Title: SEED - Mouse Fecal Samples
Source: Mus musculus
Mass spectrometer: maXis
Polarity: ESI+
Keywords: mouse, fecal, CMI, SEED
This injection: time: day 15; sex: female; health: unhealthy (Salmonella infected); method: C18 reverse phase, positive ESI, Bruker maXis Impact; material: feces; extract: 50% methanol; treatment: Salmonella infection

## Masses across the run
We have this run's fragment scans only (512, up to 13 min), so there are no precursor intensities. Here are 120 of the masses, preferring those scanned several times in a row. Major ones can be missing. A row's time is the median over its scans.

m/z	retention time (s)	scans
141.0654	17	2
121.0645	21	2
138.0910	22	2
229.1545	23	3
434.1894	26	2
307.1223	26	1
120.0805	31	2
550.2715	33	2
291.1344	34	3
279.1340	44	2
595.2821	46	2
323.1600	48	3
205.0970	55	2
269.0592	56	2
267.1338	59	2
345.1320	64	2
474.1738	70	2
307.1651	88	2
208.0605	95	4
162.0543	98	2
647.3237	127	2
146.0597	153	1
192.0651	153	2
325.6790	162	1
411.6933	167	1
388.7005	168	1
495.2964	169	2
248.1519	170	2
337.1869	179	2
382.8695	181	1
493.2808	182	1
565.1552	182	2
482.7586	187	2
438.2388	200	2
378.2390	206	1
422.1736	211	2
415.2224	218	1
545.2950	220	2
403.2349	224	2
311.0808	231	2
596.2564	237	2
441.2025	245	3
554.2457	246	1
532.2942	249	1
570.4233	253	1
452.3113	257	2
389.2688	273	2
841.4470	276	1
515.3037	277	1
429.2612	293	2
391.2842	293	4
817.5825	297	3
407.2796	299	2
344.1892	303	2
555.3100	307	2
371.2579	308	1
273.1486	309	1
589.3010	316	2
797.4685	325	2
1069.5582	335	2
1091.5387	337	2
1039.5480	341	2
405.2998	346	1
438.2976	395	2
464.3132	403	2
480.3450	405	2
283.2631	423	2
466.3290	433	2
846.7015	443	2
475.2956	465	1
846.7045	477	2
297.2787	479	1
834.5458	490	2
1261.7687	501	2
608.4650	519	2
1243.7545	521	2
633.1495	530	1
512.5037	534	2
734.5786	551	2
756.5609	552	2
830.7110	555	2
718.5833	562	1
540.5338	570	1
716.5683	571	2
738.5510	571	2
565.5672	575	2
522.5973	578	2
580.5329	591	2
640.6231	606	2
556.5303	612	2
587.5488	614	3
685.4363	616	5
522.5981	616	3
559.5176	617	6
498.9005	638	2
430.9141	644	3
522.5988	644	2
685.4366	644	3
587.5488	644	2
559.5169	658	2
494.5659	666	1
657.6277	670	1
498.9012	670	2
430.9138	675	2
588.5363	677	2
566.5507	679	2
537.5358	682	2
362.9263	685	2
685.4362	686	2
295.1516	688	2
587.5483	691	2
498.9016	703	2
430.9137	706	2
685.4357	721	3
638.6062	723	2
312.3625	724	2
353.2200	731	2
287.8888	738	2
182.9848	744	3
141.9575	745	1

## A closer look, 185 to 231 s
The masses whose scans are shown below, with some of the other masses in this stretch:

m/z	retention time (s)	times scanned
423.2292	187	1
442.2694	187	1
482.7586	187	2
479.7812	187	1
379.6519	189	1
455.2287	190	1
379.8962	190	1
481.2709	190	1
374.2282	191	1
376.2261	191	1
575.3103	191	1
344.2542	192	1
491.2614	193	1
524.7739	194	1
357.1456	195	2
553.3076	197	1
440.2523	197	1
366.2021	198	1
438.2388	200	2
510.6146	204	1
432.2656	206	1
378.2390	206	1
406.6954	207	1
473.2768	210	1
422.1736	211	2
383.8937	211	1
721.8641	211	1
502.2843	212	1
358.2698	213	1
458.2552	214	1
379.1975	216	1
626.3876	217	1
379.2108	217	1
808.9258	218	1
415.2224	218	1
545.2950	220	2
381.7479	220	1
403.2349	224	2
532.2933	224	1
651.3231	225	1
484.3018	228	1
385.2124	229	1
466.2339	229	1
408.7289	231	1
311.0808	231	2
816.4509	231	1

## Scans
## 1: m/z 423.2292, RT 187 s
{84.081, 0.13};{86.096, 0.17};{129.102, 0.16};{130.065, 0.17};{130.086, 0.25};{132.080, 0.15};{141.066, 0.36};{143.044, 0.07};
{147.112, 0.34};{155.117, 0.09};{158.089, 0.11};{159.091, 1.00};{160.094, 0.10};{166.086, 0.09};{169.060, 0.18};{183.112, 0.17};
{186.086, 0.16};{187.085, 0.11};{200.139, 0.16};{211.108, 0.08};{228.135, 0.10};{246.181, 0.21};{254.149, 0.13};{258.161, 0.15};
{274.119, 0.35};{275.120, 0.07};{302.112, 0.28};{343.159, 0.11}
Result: Fragments with one fitting formula: 169.060 C7H9N2O3+, 159.091 C10H11N2+, 141.066 C6H9N2O2+, 130.086 C6H12NO2+, 130.065 C9H8N+, 129.102 C6H13N2O+, 86.096 C5H12N+, 84.081 C5H10N+.

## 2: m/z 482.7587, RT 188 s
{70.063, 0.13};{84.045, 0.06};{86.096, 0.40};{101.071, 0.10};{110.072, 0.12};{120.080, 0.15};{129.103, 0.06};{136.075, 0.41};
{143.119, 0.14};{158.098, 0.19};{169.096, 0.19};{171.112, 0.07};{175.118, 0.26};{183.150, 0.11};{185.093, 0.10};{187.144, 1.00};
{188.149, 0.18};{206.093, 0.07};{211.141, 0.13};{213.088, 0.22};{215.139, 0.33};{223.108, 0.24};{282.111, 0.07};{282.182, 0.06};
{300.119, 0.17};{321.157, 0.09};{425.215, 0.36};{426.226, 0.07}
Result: Fragments with one fitting formula: 171.112 C8H15N2O2+, 136.075 C8H10NO+, 129.103 C6H13N2O+, 120.080 C8H10N+, 86.096 C5H12N+, 84.045 C4H6NO+.

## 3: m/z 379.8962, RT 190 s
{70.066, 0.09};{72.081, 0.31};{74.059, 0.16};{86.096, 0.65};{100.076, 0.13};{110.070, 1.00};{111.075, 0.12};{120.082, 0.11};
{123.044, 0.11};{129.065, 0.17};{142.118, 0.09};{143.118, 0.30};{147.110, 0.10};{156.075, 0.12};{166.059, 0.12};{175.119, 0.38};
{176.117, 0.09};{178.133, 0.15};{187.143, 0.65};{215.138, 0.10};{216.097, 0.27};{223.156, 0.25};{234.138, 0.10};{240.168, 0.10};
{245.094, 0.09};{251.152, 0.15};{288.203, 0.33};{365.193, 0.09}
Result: Fragments with one fitting formula: 143.118 C7H15N2O+, 129.065 C5H9N2O2+, 123.044 C7H7O2+, 100.076 C5H10NO+, 86.096 C5H12N+, 72.081 C4H10N+.

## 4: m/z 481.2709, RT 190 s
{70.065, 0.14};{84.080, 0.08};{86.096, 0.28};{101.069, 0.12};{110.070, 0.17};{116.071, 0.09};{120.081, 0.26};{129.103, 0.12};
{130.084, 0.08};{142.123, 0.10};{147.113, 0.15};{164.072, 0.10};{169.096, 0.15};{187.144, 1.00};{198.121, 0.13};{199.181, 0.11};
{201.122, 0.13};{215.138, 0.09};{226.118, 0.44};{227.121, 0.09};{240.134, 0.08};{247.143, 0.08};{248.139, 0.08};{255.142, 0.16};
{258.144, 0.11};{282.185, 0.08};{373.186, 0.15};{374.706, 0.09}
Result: Fragments with one fitting formula: 147.113 C6H15N2O2+, 142.123 C8H16NO+, 110.070 C5H8N3+, 86.096 C5H12N+, 84.080 C5H10N+, 70.065 C4H8N+.

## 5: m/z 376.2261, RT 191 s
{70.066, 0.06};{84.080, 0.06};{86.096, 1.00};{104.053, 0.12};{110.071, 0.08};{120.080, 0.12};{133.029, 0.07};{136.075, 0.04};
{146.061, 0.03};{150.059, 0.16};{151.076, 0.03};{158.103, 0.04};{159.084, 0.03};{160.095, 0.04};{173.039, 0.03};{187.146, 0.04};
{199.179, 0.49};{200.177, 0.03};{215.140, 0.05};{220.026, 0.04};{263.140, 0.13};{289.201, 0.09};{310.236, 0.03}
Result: Tentatively Leu-Ile-Met, CCC(C)C(NC(=O)C(N)CC(C)C)C(=O)NC(CCSC)C(=O)O or a related isomer (C17H33N3O4S, [M+H]+). This scan alone may not settle the call. Confidence 0.51.
Peak formulas, by exact mass:
- m/z 70.066 C4H8N+
- m/z 84.080 C5H10N+
- m/z 86.096 C5H12N+
- m/z 104.053 C4H10NS+
- m/z 110.071 C5H8N3+
- m/z 120.080 C8H10N+
- m/z 133.029 C8H5O2+
- m/z 150.059 C5H12NO2S+

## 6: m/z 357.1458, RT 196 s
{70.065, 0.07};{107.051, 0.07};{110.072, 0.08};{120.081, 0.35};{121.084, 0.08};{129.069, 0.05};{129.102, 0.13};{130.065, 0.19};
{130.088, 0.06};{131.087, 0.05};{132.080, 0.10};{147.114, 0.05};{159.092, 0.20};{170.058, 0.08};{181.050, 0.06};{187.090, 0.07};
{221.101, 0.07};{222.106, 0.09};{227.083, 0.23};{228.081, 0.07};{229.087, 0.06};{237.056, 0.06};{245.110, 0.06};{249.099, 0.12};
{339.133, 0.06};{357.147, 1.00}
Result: Ion formula probably C20H17N6O+. Confidence 0.52.
Peak formulas, by exact mass:
- m/z 70.065 C4H8N+
- m/z 110.072 C5H8N3+
- m/z 120.081 C8H10N+
- m/z 129.069 C10H9+
- m/z 130.065 C9H8N+
- m/z 132.080 C9H10N+
- m/z 159.092 C10H11N2+
- m/z 170.058 C9H6N4+•
- m/z 249.099 C14H11N5+•
- m/z 357.147 precursor
Ranked candidates for C20H16N6O [M+H]+:
- 10% Cc1cc(C#N)cc(C)c1Oc1cc(N)nc(Nc2ccc(C#N)cc2)n1
- 90% none of these

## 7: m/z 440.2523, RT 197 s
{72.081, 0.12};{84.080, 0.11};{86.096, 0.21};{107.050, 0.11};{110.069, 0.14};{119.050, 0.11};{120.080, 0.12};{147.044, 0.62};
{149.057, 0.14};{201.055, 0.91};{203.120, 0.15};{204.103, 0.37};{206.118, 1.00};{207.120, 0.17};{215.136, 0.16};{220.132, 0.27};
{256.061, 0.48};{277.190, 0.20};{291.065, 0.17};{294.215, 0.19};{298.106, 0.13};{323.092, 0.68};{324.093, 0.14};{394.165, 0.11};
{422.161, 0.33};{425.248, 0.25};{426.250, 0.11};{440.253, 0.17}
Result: C25H34N3O4+; most likely C25H33N3O4 as [M+H]+. No structure assigned. Confidence 0.92.
Peak formulas, by exact mass:
- m/z 72.081 C4H10N+
- m/z 86.096 C5H12N+
- m/z 119.050 C8H7O+
- m/z 120.080 C8H10N+
- m/z 147.044 C9H7O2+
- m/z 149.057 C7H7N3O+•
- m/z 201.055 C12H9O3+
- m/z 206.118 C12H16NO2+
- m/z 256.061 C14H10NO4+
- m/z 277.190 C16H25N2O2+
- m/z 298.106 C17H16NO4+
- m/z 440.253 precursor
Ranked candidates for C25H33N3O4 [M+H]+:
- 9% O=C(C=Cc1ccc(O)cc1)NCCCNCCCCNC(=O)CCc1ccc(O)cc1 (in silico)
- 3% NCCCCN(CCCNC(=O)C=Cc1ccc(O)cc1)C(=O)CCc1ccc(O)cc1 (in silico)
- 88% none of these

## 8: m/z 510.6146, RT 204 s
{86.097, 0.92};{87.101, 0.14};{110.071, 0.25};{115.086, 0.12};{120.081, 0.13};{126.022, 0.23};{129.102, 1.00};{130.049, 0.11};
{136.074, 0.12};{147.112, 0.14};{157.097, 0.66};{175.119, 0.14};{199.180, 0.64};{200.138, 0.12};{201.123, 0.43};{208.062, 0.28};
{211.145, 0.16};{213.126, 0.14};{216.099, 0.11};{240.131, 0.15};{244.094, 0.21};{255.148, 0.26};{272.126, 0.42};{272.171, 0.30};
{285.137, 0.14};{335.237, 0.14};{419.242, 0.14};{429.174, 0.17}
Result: Fragments with one fitting formula: 157.097 C7H13N2O2+, 130.049 C5H8NO3+, 129.102 C6H13N2O+, 115.086 C5H11N2O+, 110.071 C5H8N3+, 86.097 C5H12N+.

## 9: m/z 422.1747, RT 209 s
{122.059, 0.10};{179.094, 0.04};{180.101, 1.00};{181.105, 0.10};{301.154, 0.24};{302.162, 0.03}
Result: Ion formula probably C20H28N3O5S+. Confidence 0.62.
Peak formulas, by exact mass:
- m/z 122.059 C7H8NO+
- m/z 180.101 C10H14NO2+
- m/z 301.154 C17H21N2O3+

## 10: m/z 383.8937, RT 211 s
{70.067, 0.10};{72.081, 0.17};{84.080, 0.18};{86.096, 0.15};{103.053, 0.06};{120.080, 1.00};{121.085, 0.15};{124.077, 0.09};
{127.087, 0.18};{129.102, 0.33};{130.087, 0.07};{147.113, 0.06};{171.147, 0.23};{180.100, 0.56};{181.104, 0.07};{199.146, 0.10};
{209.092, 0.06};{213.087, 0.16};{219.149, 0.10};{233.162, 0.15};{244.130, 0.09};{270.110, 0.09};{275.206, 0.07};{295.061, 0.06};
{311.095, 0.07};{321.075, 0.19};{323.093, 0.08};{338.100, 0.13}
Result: Fragments with one fitting formula: 147.113 C6H15N2O2+, 129.102 C6H13N2O+, 127.087 C6H11N2O+, 120.080 C8H10N+, 86.096 C5H12N+, 84.080 C5H10N+, 72.081 C4H10N+.

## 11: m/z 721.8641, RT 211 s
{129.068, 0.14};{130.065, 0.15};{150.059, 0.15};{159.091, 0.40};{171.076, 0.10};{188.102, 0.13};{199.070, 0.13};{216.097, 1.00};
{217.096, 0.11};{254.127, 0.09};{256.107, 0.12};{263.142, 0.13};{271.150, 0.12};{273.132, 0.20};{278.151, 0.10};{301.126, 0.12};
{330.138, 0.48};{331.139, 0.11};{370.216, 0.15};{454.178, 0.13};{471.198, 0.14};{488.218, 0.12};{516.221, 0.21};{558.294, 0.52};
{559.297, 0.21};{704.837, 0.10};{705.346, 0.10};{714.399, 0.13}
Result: Neutral losses: NH3 to 704.837. Fragments with one fitting formula: 171.076 C7H11N2O3+, 130.065 C9H8N+.

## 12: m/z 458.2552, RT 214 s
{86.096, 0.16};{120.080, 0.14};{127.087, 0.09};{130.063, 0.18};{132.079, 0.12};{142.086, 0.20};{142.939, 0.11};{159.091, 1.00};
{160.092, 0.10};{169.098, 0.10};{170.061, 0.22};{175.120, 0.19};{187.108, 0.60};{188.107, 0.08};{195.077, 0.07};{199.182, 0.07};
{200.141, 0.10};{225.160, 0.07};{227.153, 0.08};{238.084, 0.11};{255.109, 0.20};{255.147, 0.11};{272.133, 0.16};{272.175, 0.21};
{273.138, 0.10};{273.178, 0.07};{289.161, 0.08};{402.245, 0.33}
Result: Fragments with one fitting formula: 159.091 C10H11N2+, 142.086 C7H12NO2+, 120.080 C8H10N+, 86.096 C5H12N+.

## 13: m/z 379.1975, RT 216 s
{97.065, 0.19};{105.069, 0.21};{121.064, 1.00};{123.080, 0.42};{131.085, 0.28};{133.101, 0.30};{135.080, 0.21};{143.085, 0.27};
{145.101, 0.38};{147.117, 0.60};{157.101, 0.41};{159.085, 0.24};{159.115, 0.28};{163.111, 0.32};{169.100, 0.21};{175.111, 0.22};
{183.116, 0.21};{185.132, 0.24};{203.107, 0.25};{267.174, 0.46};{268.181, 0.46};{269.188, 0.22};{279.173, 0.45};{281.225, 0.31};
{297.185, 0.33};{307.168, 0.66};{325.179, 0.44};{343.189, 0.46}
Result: Fragments with one fitting formula: 163.111 C11H15O+, 157.101 C12H13+, 147.117 C11H15+, 145.101 C11H13+, 135.080 C9H11O+, 133.101 C10H13+, 131.085 C10H11+, 105.069 C8H9+, 97.065 C6H9O+.

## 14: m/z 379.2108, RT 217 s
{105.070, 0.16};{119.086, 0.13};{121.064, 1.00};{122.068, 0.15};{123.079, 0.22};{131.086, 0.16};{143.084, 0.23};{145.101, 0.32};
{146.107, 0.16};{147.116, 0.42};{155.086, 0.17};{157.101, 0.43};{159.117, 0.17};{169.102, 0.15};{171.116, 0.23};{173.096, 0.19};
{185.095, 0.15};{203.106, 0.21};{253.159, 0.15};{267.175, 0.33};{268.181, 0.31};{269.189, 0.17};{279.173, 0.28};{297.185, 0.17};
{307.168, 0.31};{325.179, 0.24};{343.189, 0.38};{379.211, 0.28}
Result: C21H31O6+; most likely C21H30O6 as [M+H]+. No structure assigned. Confidence 0.96. Likely class: Steroids and steroid derivatives.
Peak formulas, by exact mass:
- m/z 105.070 C8H9+
- m/z 119.086 C9H11+
- m/z 121.064 C8H9O+
- m/z 131.086 C10H11+
- m/z 143.084 C11H11+
- m/z 145.101 C11H13+
- m/z 147.116 C11H15+
- m/z 155.086 C12H11+
- m/z 157.101 C12H13+
- m/z 159.117 C12H15+
- m/z 169.102 C13H13+
- m/z 171.116 C13H15+
- m/z 173.096 C12H13O+
- m/z 203.106 C13H15O2+
- m/z 253.159 C18H21O+
- m/z 268.181 C19H24O+•
- m/z 269.189 C19H25O+
- m/z 279.173 C20H23O+
- m/z 297.185 C20H25O2+
- m/z 307.168 C21H23O2+
- m/z 325.179 C21H25O3+ loss of 3 H2O
- m/z 343.189 C21H27O4+ loss of 2 H2O
- m/z 379.211 precursor
Ranked candidates for C21H30O6 [M+H]+:
- 14% CC12CCC(=O)C=C1CCC1C2C(O)CC2(C)C1CCC2(O)C(=O)C(O)O
- 8% 18-hydroxycortisol, CC12CCC(=O)C=C1CCC1C2C(O)CC2(CO)C1CCC2(O)C(=O)CO
- 5% CC12CCC(=O)C=C1CC(O)C1C2C(O)CC2(C)C1CCC2(O)C(=O)CO
- 5% CC12CCC(=O)C=C1CCC1C2C(O)CC23COC(O)(CO)C2(O)CCC13
- 4% CC12CCC(=O)C=C1CCC1C2C(O)CC2(C)C(O)(C(=O)CO)CCC12O
- 64% none of these

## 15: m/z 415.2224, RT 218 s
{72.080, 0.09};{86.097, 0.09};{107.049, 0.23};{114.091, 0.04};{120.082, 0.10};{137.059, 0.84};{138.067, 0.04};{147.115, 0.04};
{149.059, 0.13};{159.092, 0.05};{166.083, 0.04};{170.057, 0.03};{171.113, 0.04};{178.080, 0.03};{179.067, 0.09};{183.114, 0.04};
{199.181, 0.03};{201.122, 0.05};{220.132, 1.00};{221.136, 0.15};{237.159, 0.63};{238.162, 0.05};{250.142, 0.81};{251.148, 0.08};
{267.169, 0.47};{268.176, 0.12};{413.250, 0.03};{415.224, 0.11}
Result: C23H31N2O5+; most likely C23H30N2O5 as [M+H]+. No structure assigned. Confidence 0.97. Likely class: Phenols.
Peak formulas, by exact mass:
- m/z 72.080 C4H10N+
- m/z 86.097 C5H12N+
- m/z 107.049 C7H7O+
- m/z 114.091 C6H12NO+
- m/z 137.059 C8H9O2+
- m/z 149.059 C9H9O2+
- m/z 159.092 C10H11N2+
- m/z 220.132 C13H18NO2+
- m/z 237.159 C13H21N2O2+
- m/z 267.169 C14H23N2O3+
- m/z 415.224 precursor
Ranked candidates for C23H30N2O5 [M+H]+:
- 20% COc1cc(CCC(=O)NCCCCNC(=O)CCc2ccc(O)cc2)ccc1O (in silico)
- 80% none of these

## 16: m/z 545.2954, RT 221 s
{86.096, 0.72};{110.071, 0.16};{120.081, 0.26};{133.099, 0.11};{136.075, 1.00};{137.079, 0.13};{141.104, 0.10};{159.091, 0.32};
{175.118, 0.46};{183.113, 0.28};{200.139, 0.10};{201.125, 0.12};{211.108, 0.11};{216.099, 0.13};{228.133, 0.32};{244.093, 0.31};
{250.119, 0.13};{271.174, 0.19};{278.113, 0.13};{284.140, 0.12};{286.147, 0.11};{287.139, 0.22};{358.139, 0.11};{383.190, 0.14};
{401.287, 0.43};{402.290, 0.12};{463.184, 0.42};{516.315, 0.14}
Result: Fragments with one fitting formula: 159.091 C10H11N2+, 120.081 C8H10N+, 110.071 C5H8N3+, 86.096 C5H12N+.

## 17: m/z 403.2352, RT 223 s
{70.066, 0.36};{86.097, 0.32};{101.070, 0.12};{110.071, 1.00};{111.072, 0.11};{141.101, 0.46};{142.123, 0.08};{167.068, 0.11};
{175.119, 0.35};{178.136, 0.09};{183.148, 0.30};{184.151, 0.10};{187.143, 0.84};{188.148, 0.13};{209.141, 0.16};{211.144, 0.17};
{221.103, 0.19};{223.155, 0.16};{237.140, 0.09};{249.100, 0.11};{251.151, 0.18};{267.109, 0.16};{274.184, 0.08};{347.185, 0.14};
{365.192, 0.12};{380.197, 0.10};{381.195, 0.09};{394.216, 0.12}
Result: Fragments with one fitting formula: 142.123 C8H16NO+, 110.071 C5H8N3+, 101.070 C4H9N2O+.

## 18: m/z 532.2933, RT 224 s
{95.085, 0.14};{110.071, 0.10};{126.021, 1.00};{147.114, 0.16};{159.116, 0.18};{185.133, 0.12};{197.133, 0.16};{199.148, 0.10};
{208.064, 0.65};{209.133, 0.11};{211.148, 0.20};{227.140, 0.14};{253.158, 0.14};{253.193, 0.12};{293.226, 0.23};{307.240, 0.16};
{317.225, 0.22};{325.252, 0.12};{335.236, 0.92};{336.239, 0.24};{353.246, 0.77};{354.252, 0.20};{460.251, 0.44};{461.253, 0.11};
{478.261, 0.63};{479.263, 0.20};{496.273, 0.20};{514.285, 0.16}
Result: C26H46NO8S+; most likely C26H45NO8S as [M+H]+. No structure assigned. Confidence 0.95. Likely class: Steroids and steroid derivatives.
Peak formulas, by exact mass:
- m/z 95.085 C7H11+
- m/z 126.021 C2H8NO3S+
- m/z 159.116 C12H15+
- m/z 197.133 C15H17+
- m/z 199.148 C15H19+
- m/z 208.064 C7H14NO4S+
- m/z 209.133 C16H17+
- m/z 211.148 C16H19+
- m/z 253.158 C18H21O+
- m/z 317.225 C24H29+
- m/z 325.252 C23H33O+
- m/z 335.236 C24H31O+
- m/z 353.246 C24H33O2+
- m/z 460.251 C26H38NO4S+
- m/z 478.261 C26H40NO5S+ loss of 3 H2O
- m/z 496.273 C26H42NO6S+ loss of 2 H2O
Ranked candidates for C26H45NO8S [M+H]+:
- 4% CC(CCC(=O)NCCS(=O)(=O)O)C1CCC2(O)C3C(O)CC4CC(O)CC(O)C4(C)C3CCC12C
- 3% CC(CCC(=O)NCCS(=O)(=O)O)C1CCC2C3C(O)C(O)C4CC(O)CCC4(C)C3CC(O)C12C (in silico)
- 3% CC(CCC(=O)NCCS(=O)(=O)O)C1C(O)CC2C3C(O)C(O)C4CC(O)CCC4(C)C3CCC21C (in silico)
- 90% none of these

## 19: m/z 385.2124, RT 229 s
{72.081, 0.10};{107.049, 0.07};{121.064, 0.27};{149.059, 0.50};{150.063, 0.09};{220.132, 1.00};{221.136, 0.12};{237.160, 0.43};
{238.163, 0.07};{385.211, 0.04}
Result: The ion is C22H29N2O4+. Confidence 0.99.
Peak formulas, by exact mass:
- m/z 72.081 C4H10N+
- m/z 107.049 C7H7O+
- m/z 121.064 C8H9O+
- m/z 149.059 C9H9O2+
- m/z 220.132 C13H18NO2+
- m/z 237.160 C13H21N2O2+
- m/z 385.211 precursor

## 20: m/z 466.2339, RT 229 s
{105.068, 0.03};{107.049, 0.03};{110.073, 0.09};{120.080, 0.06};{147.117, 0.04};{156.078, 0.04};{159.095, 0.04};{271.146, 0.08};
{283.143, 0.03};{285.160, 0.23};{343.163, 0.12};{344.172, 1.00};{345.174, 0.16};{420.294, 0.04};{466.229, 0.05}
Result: Fragments with one fitting formula: 120.080 C8H10N+. Candidate ion formulas, none certain: C21H37N3NaO5S+ 0.09.

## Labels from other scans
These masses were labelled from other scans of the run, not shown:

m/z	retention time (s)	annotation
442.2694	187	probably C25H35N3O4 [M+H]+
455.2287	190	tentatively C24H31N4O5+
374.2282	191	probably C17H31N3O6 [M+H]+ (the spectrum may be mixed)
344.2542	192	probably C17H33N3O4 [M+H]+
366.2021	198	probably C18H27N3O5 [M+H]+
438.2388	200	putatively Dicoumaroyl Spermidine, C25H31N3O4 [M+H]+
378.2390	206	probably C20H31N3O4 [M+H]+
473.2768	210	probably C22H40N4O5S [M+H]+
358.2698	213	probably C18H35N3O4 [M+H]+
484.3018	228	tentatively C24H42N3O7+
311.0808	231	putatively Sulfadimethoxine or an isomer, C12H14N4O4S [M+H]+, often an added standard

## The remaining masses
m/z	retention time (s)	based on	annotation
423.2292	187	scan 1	unassigned
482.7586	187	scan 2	unassigned
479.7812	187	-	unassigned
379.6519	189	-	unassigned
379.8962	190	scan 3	unassigned
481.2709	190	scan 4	unassigned
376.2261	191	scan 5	tentatively Leu-Ile-Met or an isomer, C17H33N3O4S [M+H]+
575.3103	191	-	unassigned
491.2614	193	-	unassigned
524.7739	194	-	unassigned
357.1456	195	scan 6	tentatively C20H17N6O+
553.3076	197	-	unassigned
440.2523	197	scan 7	probably C25H33N3O4 [M+H]+
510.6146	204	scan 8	unassigned
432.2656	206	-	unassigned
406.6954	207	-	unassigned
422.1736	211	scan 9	tentatively C20H28N3O5S+
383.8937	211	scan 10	unassigned
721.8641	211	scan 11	unassigned
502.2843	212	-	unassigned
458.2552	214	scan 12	unassigned
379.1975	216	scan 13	unassigned
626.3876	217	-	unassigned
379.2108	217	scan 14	probably C21H30O6 [M+H]+
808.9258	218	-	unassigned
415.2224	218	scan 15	probably C23H30N2O5 [M+H]+
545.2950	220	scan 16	unassigned
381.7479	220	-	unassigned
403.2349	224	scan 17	unassigned
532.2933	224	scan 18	probably C26H45NO8S [M+H]+
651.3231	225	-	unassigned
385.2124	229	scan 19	C22H29N2O4+
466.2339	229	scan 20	unassigned
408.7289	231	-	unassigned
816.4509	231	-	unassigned